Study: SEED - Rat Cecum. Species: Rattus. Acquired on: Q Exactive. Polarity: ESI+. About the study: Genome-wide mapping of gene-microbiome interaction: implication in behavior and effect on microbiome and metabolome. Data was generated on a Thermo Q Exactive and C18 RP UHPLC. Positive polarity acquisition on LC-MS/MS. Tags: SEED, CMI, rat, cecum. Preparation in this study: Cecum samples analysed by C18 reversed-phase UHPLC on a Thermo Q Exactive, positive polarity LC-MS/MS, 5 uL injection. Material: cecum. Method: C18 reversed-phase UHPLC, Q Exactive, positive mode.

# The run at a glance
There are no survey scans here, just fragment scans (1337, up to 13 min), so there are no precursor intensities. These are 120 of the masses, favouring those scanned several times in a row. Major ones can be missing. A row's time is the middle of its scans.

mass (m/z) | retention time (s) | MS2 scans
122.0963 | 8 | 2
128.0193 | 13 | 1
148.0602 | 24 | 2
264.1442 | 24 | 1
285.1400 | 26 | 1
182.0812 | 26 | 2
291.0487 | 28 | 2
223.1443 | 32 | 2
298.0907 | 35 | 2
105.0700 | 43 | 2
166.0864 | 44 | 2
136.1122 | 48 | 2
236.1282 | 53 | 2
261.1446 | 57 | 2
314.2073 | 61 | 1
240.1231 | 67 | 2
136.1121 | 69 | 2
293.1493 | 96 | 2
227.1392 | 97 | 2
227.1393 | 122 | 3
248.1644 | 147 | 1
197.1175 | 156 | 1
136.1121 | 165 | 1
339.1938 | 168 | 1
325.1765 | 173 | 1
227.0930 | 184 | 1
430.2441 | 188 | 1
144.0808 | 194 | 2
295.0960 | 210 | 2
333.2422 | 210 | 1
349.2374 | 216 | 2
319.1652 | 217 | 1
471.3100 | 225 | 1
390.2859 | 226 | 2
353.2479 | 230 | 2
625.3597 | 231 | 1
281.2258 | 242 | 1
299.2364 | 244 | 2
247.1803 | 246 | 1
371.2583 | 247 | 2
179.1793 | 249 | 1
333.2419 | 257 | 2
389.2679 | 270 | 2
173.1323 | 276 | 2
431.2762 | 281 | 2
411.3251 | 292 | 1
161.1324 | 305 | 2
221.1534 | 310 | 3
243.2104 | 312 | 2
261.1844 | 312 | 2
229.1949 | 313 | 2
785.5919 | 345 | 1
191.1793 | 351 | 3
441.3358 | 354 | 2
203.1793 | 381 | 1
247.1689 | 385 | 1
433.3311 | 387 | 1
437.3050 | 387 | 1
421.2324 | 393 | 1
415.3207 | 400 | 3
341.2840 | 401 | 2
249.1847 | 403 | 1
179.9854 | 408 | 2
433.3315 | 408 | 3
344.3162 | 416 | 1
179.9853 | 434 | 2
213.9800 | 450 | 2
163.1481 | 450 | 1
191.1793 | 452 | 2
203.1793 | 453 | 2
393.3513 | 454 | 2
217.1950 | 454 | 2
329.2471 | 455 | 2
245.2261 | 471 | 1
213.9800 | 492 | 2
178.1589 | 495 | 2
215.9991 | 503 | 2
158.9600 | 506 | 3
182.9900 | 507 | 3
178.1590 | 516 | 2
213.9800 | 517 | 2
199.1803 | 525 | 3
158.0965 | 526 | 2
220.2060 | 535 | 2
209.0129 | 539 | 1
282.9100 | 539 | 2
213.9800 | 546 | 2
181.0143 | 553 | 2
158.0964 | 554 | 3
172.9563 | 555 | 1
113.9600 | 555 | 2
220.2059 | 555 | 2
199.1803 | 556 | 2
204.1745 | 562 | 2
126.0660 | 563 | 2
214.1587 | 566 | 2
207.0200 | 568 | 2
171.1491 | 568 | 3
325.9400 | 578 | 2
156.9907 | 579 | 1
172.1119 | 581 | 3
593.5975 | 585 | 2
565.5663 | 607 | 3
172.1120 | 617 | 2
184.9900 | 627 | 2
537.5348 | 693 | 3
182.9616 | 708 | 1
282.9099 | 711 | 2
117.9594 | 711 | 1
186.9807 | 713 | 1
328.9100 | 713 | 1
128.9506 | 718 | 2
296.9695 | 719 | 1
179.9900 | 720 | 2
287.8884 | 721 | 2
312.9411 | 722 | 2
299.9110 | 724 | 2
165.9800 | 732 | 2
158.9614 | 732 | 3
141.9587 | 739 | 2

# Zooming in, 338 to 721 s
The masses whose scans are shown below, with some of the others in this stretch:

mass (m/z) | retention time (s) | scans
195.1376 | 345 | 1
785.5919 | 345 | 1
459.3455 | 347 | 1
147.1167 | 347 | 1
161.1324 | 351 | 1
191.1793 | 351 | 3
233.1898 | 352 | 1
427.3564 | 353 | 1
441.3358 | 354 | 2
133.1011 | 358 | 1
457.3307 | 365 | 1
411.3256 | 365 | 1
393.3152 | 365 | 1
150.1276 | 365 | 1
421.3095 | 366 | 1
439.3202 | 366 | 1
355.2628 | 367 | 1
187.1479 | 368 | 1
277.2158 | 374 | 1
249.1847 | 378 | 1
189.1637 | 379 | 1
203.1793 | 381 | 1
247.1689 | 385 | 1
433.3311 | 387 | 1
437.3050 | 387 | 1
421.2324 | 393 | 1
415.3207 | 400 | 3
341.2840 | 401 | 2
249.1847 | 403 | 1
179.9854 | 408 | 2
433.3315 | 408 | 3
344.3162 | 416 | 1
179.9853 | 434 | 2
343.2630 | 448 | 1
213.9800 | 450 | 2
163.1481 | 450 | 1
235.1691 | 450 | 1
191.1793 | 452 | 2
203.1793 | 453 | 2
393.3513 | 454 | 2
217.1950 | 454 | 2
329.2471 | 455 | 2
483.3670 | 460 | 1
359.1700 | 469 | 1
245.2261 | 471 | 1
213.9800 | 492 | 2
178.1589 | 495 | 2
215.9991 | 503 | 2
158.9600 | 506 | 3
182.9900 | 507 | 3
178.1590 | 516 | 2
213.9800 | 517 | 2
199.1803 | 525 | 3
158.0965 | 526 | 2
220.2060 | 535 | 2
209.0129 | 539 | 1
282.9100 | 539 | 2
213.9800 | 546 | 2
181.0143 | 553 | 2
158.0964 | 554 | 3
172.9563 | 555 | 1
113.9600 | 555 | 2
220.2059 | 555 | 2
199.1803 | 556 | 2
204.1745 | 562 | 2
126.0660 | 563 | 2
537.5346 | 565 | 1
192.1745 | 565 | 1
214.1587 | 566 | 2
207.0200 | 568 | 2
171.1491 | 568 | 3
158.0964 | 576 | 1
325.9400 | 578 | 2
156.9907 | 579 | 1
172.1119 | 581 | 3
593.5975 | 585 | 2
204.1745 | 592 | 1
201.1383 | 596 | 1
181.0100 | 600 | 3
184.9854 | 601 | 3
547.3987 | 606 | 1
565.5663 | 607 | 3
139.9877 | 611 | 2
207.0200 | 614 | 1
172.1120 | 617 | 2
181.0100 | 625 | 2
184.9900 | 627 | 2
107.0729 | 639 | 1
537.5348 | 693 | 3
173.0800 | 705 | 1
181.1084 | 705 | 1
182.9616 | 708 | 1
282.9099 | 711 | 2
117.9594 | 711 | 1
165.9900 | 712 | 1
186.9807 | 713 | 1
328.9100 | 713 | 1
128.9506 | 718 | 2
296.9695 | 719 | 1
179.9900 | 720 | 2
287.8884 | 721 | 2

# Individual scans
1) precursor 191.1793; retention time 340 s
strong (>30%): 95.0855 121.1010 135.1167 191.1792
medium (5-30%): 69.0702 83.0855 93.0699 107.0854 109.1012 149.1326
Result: Composition C14H23+; not identified further.
Fragment ions:
69.0702 C5H9+
83.0855 C6H11+
93.0699 C7H9+ (C7H14 lost)
95.0855 C7H11+ (C7H12 lost)
107.0854 C8H11+ (C6H12 lost)
109.1012 C8H13+ (C6H10 lost)
121.1010 C9H13+ (C5H10 lost)
135.1167 C10H15+ (C4H8 lost)
149.1326 C11H17+ (C3H6 lost)
191.1792 C14H23+ (precursor)

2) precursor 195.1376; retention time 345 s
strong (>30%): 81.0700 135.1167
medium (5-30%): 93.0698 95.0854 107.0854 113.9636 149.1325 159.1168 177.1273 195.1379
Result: Ion C12H19O2+, likely [M+H]+ of C12H18O2; structure open.
Fragment ions:
81.0700 C6H9+
93.0698 C7H9+
95.0854 C7H11+
107.0854 C8H11+ (C4H8O2 lost)
135.1167 C10H15+ (C2H4O2 lost)
149.1325 C11H17+ (CH2O2 lost)
159.1168 C12H15+ (2 H2O lost)
177.1273 C12H17O+ (H2O lost)
195.1379 C12H19O2+ (precursor)

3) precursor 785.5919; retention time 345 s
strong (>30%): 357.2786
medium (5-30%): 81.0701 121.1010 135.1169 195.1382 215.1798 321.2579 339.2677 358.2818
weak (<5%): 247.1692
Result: Composition C48H81O8+; not identified further.
Fragment ions:
81.0701 C6H9+
121.1010 C9H13+
135.1169 C10H15+
195.1382 C12H19O2+
215.1798 C16H23+
247.1692 C16H23O2+
321.2579 C24H33+
339.2677 C24H35O+
357.2786 C24H37O2+

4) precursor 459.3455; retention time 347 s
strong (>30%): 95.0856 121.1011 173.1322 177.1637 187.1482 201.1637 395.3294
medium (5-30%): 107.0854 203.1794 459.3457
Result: Ion C29H47O4+, likely [M+H]+ of C29H46O4; structure open.
Fragment ions:
95.0856 C7H11+
107.0854 C8H11+
121.1011 C9H13+
173.1322 C13H17+
177.1637 C13H21+
187.1482 C14H19+
201.1637 C15H21+
203.1794 C15H23+
395.3294 C28H43O+ (CH2O2 + H2O lost)
459.3457 C29H47O4+ (precursor)

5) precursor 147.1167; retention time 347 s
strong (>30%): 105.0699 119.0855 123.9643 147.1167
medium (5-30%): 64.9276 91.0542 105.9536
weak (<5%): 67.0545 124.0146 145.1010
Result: Composition C11H15+; not identified further.
Fragment ions:
67.0545 C5H7+ (C6H8 lost)
91.0542 C7H7+ (C4H8 lost)
105.0699 C8H9+ (C3H6 lost)
119.0855 C9H11+ (C2H4 lost)
147.1167 C11H15+ (precursor)

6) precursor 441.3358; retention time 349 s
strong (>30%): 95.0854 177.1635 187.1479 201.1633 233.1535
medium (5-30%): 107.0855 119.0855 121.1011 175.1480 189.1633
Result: Composition C29H45O3+; not identified further.
Fragment ions:
95.0854 C7H11+
107.0855 C8H11+
119.0855 C9H11+
121.1011 C9H13+
175.1480 C13H19+
177.1635 C13H21+
187.1479 C14H19+
189.1633 C14H21+
201.1633 C15H21+
233.1535 C15H21O2+

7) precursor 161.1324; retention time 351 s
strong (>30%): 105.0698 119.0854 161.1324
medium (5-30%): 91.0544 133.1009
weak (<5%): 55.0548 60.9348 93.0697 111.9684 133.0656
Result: Composition C12H17+; not identified further. Possibly formed in the source.
Fragment ions:
55.0548 C4H7+
91.0544 C7H7+ (C5H10 lost)
93.0697 C7H9+ (C5H8 lost)
105.0698 C8H9+ (C4H8 lost)
119.0854 C9H11+ (C3H6 lost)
133.1009 C10H13+ (C2H4 lost)
161.1324 C12H17+ (precursor)

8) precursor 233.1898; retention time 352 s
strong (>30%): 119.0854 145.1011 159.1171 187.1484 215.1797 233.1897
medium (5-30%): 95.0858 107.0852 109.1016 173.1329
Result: Composition C16H25O+; not identified further.
Fragment ions:
95.0858 C7H11+
107.0852 C8H11+
109.1016 C8H13+
119.0854 C9H11+
145.1011 C11H13+ (C5H12O lost)
159.1171 C12H15+ (C4H10O lost)
173.1329 C13H17+ (C3H8O lost)
187.1484 C14H19+ (C2H6O lost)
215.1797 C16H23+ (H2O lost)
233.1897 C16H25O+ (precursor)

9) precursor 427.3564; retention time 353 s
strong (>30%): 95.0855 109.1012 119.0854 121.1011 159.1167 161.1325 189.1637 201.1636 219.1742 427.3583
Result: Composition C29H47O2+; not identified further. Class: Prenol lipids.
Fragment ions:
95.0855 C7H11+
109.1012 C8H13+
119.0854 C9H11+
121.1011 C9H13+
159.1167 C12H15+
161.1325 C12H17+
189.1637 C14H21+
201.1636 C15H21+
219.1742 C15H23O+
427.3583 C29H47O2+ (precursor)

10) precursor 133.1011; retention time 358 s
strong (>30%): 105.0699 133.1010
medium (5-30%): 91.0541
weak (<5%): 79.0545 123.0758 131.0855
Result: Composition C10H13+; not identified further.
Fragment ions:
79.0545 C6H7+ (C4H6 lost)
91.0541 C7H7+ (C3H6 lost)
105.0699 C8H9+ (C2H4 lost)
133.1010 C10H13+ (precursor)

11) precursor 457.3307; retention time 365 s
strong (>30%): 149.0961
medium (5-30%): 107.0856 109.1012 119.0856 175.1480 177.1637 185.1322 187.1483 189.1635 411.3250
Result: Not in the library, but it fragments like Betulonic acid (C=C(C)C1CCC2(C(=O)O)CCC3(C)C(CCC4C5(C)CCC(=O)C(C)(C)C5CCC43C)C12) offset by +1.9793 = +O -CH2. Formula C29H44O4, [M+H]+. The scaffold is a hypothesis.
Fragment ions:
107.0856 C8H11+
109.1012 C8H13+
119.0856 C9H11+
149.0961 C10H13O+
175.1480 C13H19+
177.1637 C13H21+
185.1322 C14H17+
187.1483 C14H19+
189.1635 C14H21+
411.3250 C28H43O2+ (CH2O2 lost)

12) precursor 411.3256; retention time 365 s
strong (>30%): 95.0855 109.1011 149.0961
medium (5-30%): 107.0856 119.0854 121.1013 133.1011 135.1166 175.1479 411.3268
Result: Composition C28H43O2+; not identified further.
Fragment ions:
95.0855 C7H11+
107.0856 C8H11+
109.1011 C8H13+
119.0854 C9H11+
121.1013 C9H13+
133.1011 C10H13+
135.1166 C10H15+
149.0961 C10H13O+
175.1479 C13H19+
411.3268 C28H43O2+ (precursor)

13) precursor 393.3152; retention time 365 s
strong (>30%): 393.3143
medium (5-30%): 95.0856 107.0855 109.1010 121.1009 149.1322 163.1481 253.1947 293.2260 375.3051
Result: Composition C28H41O+; not identified further.
Fragment ions:
95.0856 C7H11+
107.0855 C8H11+
109.1010 C8H13+
121.1009 C9H13+
149.1322 C11H17+
163.1481 C12H19+
253.1947 C19H25+
293.2260 C22H29+
375.3051 C28H39+ (H2O lost)
393.3143 C28H41O+ (precursor)

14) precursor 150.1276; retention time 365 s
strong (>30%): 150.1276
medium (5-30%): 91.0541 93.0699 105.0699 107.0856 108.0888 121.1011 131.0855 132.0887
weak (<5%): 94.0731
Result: Composition C10H16N+; not identified further.
Fragment ions:
91.0541 C7H7+ (C3H9N lost)
93.0699 C7H9+ (C3H7N lost)
105.0699 C8H9+ (C2H7N lost)
107.0856 C8H11+ (C2H5N lost)
121.1011 C9H13+ (CH3N lost)
150.1276 C10H16N+ (precursor)

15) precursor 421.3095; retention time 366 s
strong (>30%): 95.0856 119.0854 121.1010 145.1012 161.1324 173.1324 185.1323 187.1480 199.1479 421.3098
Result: Appears at about the same time as scan 11, and together they fit one molecule, C29H44O4, as [M+H]+ there and [M+H-2H2O]+ here. So this ion is probably C29H41O2+.
Fragment ions:
95.0856 C7H11+
119.0854 C9H11+
121.1010 C9H13+
145.1012 C11H13+
161.1324 C12H17+
173.1324 C13H17+
185.1323 C14H17+
187.1480 C14H19+
199.1479 C15H19+
421.3098 C29H41O2+ (precursor)

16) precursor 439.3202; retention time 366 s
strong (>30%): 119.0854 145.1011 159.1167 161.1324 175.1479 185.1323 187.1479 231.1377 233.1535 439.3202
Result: Elutes with scan 11, and together they fit one molecule, C29H44O4, as [M+H]+ there and [M+H-H2O]+ here. So this ion is probably C29H43O3+.
Fragment ions:
119.0854 C9H11+
145.1011 C11H13+
159.1167 C12H15+
161.1324 C12H17+
175.1479 C13H19+
185.1323 C14H17+
187.1479 C14H19+
231.1377 C15H19O2+
439.3202 C29H43O3+ (precursor)

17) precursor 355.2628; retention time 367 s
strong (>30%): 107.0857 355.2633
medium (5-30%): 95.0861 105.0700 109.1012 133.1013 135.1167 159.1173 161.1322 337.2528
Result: Composition C24H35O2+; not identified further.
Fragment ions:
95.0861 C7H11+
105.0700 C8H9+
107.0857 C8H11+
109.1012 C8H13+
133.1013 C10H13+
135.1167 C10H15+
159.1173 C12H15+
161.1322 C12H17+
337.2528 C24H33O+ (H2O lost)
355.2633 C24H35O2+ (precursor)

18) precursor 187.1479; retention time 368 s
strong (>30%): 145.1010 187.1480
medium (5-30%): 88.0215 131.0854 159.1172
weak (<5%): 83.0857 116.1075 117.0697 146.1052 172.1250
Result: Composition C14H19+; not identified further.
Fragment ions:
83.0857 C6H11+
117.0697 C9H9+ (C5H10 lost)
131.0854 C10H11+ (C4H8 lost)
145.1010 C11H13+ (C3H6 lost)
159.1172 C12H15+ (C2H4 lost)
187.1480 C14H19+ (precursor)

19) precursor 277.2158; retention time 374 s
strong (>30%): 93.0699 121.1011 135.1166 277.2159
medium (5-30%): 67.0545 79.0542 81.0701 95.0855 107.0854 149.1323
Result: Composition C18H29O2+; not identified further. Class: Fatty Acyls.
Fragment ions:
67.0545 C5H7+
79.0542 C6H7+
81.0701 C6H9+
93.0699 C7H9+
95.0855 C7H11+
107.0854 C8H11+
121.1011 C9H13+
135.1166 C10H15+
149.1323 C11H17+
277.2159 C18H29O2+ (precursor)

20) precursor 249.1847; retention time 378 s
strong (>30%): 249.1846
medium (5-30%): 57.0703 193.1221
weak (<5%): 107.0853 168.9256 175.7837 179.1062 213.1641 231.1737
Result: Composition C16H25O2+; not identified further.
Fragment ions:
57.0703 C4H9+
107.0853 C8H11+
179.1062 C11H15O2+ (C5H10 lost)
193.1221 C12H17O2+ (C4H8 lost)
213.1641 C16H21+ (2 H2O lost)
231.1737 C16H23O+ (H2O lost)
249.1846 C16H25O2+ (precursor)

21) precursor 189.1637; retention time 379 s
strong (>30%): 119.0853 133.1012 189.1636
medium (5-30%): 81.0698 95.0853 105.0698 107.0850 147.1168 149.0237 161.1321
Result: Composition C14H21+; not identified further.
Fragment ions:
81.0698 C6H9+
95.0853 C7H11+ (C7H10 lost)
105.0698 C8H9+ (C6H12 lost)
107.0850 C8H11+ (C6H10 lost)
119.0853 C9H11+ (C5H10 lost)
133.1012 C10H13+ (C4H8 lost)
147.1168 C11H15+ (C3H6 lost)
161.1321 C12H17+ (C2H4 lost)
189.1636 C14H21+ (precursor)

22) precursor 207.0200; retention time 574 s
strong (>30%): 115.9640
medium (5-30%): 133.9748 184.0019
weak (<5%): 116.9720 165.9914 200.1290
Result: Reads as inorganic or metal-containing ion. This scan alone may not settle the call.

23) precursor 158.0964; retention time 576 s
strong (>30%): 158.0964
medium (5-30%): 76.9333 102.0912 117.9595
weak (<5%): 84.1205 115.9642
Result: Reads as inorganic or metal-containing ion. This scan alone may not settle the call.

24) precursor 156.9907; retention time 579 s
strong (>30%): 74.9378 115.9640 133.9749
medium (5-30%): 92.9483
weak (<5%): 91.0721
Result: Reads as inorganic or metal-containing ion.

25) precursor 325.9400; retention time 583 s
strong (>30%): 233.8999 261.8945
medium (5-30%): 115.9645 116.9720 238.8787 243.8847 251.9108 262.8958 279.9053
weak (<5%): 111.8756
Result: Reads as inorganic or metal-containing ion.

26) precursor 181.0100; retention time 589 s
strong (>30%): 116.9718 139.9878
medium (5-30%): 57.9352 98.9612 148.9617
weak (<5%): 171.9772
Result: Reads as inorganic or metal-containing ion.

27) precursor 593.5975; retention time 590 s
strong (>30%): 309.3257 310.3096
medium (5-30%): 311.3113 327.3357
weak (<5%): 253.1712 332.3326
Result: Likely CCCCCCCCCCCCCCCCCC(=O)NCCNC(=O)CCCCCCCCCCCCCCCCC or a close isomer (C38H76N2O2, [M+H]+). Class: Fatty Acyls.
Fragment ions:
309.3257 C20H41N2+
310.3096 C20H40NO+
327.3357 C20H43N2O+

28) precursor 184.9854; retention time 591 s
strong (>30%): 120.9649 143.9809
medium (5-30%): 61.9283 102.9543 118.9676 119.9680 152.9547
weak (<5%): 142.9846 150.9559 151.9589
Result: Reads as inorganic or metal-containing ion.

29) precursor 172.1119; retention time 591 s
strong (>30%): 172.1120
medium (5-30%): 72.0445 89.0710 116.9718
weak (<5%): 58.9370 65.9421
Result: No confident formula. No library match.

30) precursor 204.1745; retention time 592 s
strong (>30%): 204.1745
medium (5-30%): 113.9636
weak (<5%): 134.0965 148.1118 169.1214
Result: Ion formula probably C14H22N+.

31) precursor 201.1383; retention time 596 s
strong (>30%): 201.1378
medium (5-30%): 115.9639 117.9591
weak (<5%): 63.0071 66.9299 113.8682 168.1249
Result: Composition C13H17N2+; not identified further. This scan alone may not settle the call.

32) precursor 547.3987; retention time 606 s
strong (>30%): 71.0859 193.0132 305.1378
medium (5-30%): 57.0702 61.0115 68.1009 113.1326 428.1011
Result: Ion C33H55O6+, likely [M+H]+ of C33H54O6; structure open.
Fragment ions:
57.0702 C4H9+
71.0859 C5H11+
113.1326 C8H17+
193.0132 C9H5O5+
305.1378 C17H21O5+

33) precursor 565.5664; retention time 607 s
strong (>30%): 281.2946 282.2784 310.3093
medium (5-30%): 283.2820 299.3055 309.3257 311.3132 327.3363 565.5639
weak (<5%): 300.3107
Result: Likely N-[2-(hexadecanoylamino)ethyl]octadecanamide, CCCCCCCCCCCCCCCCCC(=O)NCCNC(=O)CCCCCCCCCCCCCCC or a close isomer (C36H72N2O2, [M+H]+). Class: Fatty Acyls.
Fragment ions:
281.2946 C18H37N2+
282.2784 C18H36NO+
299.3055 C18H39N2O+
309.3257 C20H41N2+
310.3093 C20H40NO+
327.3363 C20H43N2O+
565.5639 C36H73N2O2+ (precursor)

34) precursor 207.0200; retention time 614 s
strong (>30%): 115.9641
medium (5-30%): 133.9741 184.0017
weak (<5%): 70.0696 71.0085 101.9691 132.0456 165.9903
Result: Reads as inorganic or metal-containing ion. This scan alone may not settle the call.

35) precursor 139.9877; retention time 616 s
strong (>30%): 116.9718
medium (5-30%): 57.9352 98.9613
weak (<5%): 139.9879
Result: Reads as inorganic or metal-containing ion.

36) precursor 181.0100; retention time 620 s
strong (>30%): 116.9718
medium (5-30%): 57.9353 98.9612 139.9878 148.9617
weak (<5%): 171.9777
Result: Reads as inorganic or metal-containing ion.

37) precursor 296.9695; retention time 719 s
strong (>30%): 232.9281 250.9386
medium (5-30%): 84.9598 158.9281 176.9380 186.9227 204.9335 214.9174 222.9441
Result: Reads as inorganic or metal-containing ion.

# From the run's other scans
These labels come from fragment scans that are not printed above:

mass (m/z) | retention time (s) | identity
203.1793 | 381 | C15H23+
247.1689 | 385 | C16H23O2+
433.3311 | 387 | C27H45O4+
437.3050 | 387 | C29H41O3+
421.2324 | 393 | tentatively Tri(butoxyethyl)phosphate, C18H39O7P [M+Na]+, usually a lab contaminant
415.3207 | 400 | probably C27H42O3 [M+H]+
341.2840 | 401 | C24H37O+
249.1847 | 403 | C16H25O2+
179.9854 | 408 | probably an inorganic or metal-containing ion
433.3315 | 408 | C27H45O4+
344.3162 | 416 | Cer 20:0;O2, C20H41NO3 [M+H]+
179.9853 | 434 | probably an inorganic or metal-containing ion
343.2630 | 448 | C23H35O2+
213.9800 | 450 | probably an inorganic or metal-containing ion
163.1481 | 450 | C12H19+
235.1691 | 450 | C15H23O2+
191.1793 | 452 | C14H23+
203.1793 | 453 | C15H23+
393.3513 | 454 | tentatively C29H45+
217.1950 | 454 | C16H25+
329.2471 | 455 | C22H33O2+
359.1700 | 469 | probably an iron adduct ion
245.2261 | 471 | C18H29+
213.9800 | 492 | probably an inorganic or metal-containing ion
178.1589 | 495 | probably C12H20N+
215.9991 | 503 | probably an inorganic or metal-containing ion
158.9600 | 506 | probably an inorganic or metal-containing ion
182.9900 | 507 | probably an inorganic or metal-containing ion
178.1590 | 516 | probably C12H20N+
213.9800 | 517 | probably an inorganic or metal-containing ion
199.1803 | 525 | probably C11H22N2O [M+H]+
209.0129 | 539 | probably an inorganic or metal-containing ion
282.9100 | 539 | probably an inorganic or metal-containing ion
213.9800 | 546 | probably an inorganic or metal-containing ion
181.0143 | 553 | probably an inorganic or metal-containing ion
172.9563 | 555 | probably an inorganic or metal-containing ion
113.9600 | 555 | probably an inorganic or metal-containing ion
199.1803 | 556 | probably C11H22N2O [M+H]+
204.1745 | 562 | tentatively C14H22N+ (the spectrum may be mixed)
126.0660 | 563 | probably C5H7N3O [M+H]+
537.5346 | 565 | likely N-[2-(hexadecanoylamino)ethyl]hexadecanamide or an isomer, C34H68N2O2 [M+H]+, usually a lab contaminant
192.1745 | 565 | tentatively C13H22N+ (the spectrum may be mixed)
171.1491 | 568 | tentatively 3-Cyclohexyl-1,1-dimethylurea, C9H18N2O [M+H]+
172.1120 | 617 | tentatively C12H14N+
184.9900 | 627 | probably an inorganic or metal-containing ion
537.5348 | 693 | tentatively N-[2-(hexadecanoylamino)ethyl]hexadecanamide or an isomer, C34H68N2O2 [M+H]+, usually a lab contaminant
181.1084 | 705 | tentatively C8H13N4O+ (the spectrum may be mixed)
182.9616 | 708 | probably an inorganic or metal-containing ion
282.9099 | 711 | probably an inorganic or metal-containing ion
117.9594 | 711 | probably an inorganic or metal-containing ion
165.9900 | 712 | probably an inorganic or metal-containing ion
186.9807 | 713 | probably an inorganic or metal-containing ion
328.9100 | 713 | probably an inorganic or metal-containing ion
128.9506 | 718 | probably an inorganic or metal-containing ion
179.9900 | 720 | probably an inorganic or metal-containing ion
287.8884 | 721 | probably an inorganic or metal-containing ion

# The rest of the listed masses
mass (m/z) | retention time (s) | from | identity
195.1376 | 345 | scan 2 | probably C12H18O2 [M+H]+
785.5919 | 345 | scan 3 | C48H81O8+
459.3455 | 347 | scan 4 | probably C29H46O4 [M+H]+
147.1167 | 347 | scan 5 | C11H15+
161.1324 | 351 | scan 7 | C12H17+
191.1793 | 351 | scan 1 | C14H23+
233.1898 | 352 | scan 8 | C16H25O+
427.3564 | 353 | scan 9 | C29H47O2+
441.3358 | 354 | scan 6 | C29H45O3+
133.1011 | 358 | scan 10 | C10H13+
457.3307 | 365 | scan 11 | probably C29H44O4 [M+H]+
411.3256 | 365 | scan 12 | C28H43O2+
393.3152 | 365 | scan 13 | C28H41O+
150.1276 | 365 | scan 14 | C10H16N+
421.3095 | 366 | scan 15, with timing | probably [M+H-2H2O]+ of the molecule that gives 457.3307 (C29H44O4)
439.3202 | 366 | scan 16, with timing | probably [M+H-H2O]+ of the molecule that gives 457.3307 (C29H44O4)
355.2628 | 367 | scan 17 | C24H35O2+
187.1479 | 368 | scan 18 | C14H19+
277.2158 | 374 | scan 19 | C18H29O2+
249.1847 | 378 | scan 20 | C16H25O2+
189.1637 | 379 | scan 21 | C14H21+
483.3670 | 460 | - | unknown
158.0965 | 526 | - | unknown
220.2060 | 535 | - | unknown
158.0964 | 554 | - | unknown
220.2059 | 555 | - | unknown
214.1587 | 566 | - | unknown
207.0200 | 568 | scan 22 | probably an inorganic or metal-containing ion
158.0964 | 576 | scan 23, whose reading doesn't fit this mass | unknown
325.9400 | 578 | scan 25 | probably an inorganic or metal-containing ion
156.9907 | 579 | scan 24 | probably an inorganic or metal-containing ion
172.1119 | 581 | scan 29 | unknown
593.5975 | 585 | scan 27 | likely CCCCCCCCCCCCCCCCCC(=O)NCCNC(=O)CCCCCCCCCCCCCCCCC or an isomer, C38H76N2O2 [M+H]+, usually a lab contaminant
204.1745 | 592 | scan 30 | tentatively C14H22N+
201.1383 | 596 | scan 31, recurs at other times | probably C13H17N2+ (perhaps background, or a peak's tail)
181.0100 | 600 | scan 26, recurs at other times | probably an inorganic or metal-containing ion (perhaps background, or a peak's tail)
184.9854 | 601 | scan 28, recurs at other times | probably an inorganic or metal-containing ion (perhaps background, or a peak's tail)
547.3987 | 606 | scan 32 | probably C33H54O6 [M+H]+
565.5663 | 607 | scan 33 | likely N-[2-(hexadecanoylamino)ethyl]octadecanamide or an isomer, C36H72N2O2 [M+H]+, usually a lab contaminant
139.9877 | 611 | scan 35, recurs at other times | probably an inorganic or metal-containing ion (perhaps background, or a peak's tail)
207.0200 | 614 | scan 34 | probably an inorganic or metal-containing ion
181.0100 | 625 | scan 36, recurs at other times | probably an inorganic or metal-containing ion (perhaps background, or a peak's tail)
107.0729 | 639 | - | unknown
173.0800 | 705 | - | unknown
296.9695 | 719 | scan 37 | probably an inorganic or metal-containing ion

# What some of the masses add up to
- At 365 s, 3 masses probably come from one molecule, C29H44O4: 457.3307 [M+H]+, 439.3202 [M+H-H2O]+ and 421.3095 [M+H-2H2O]+.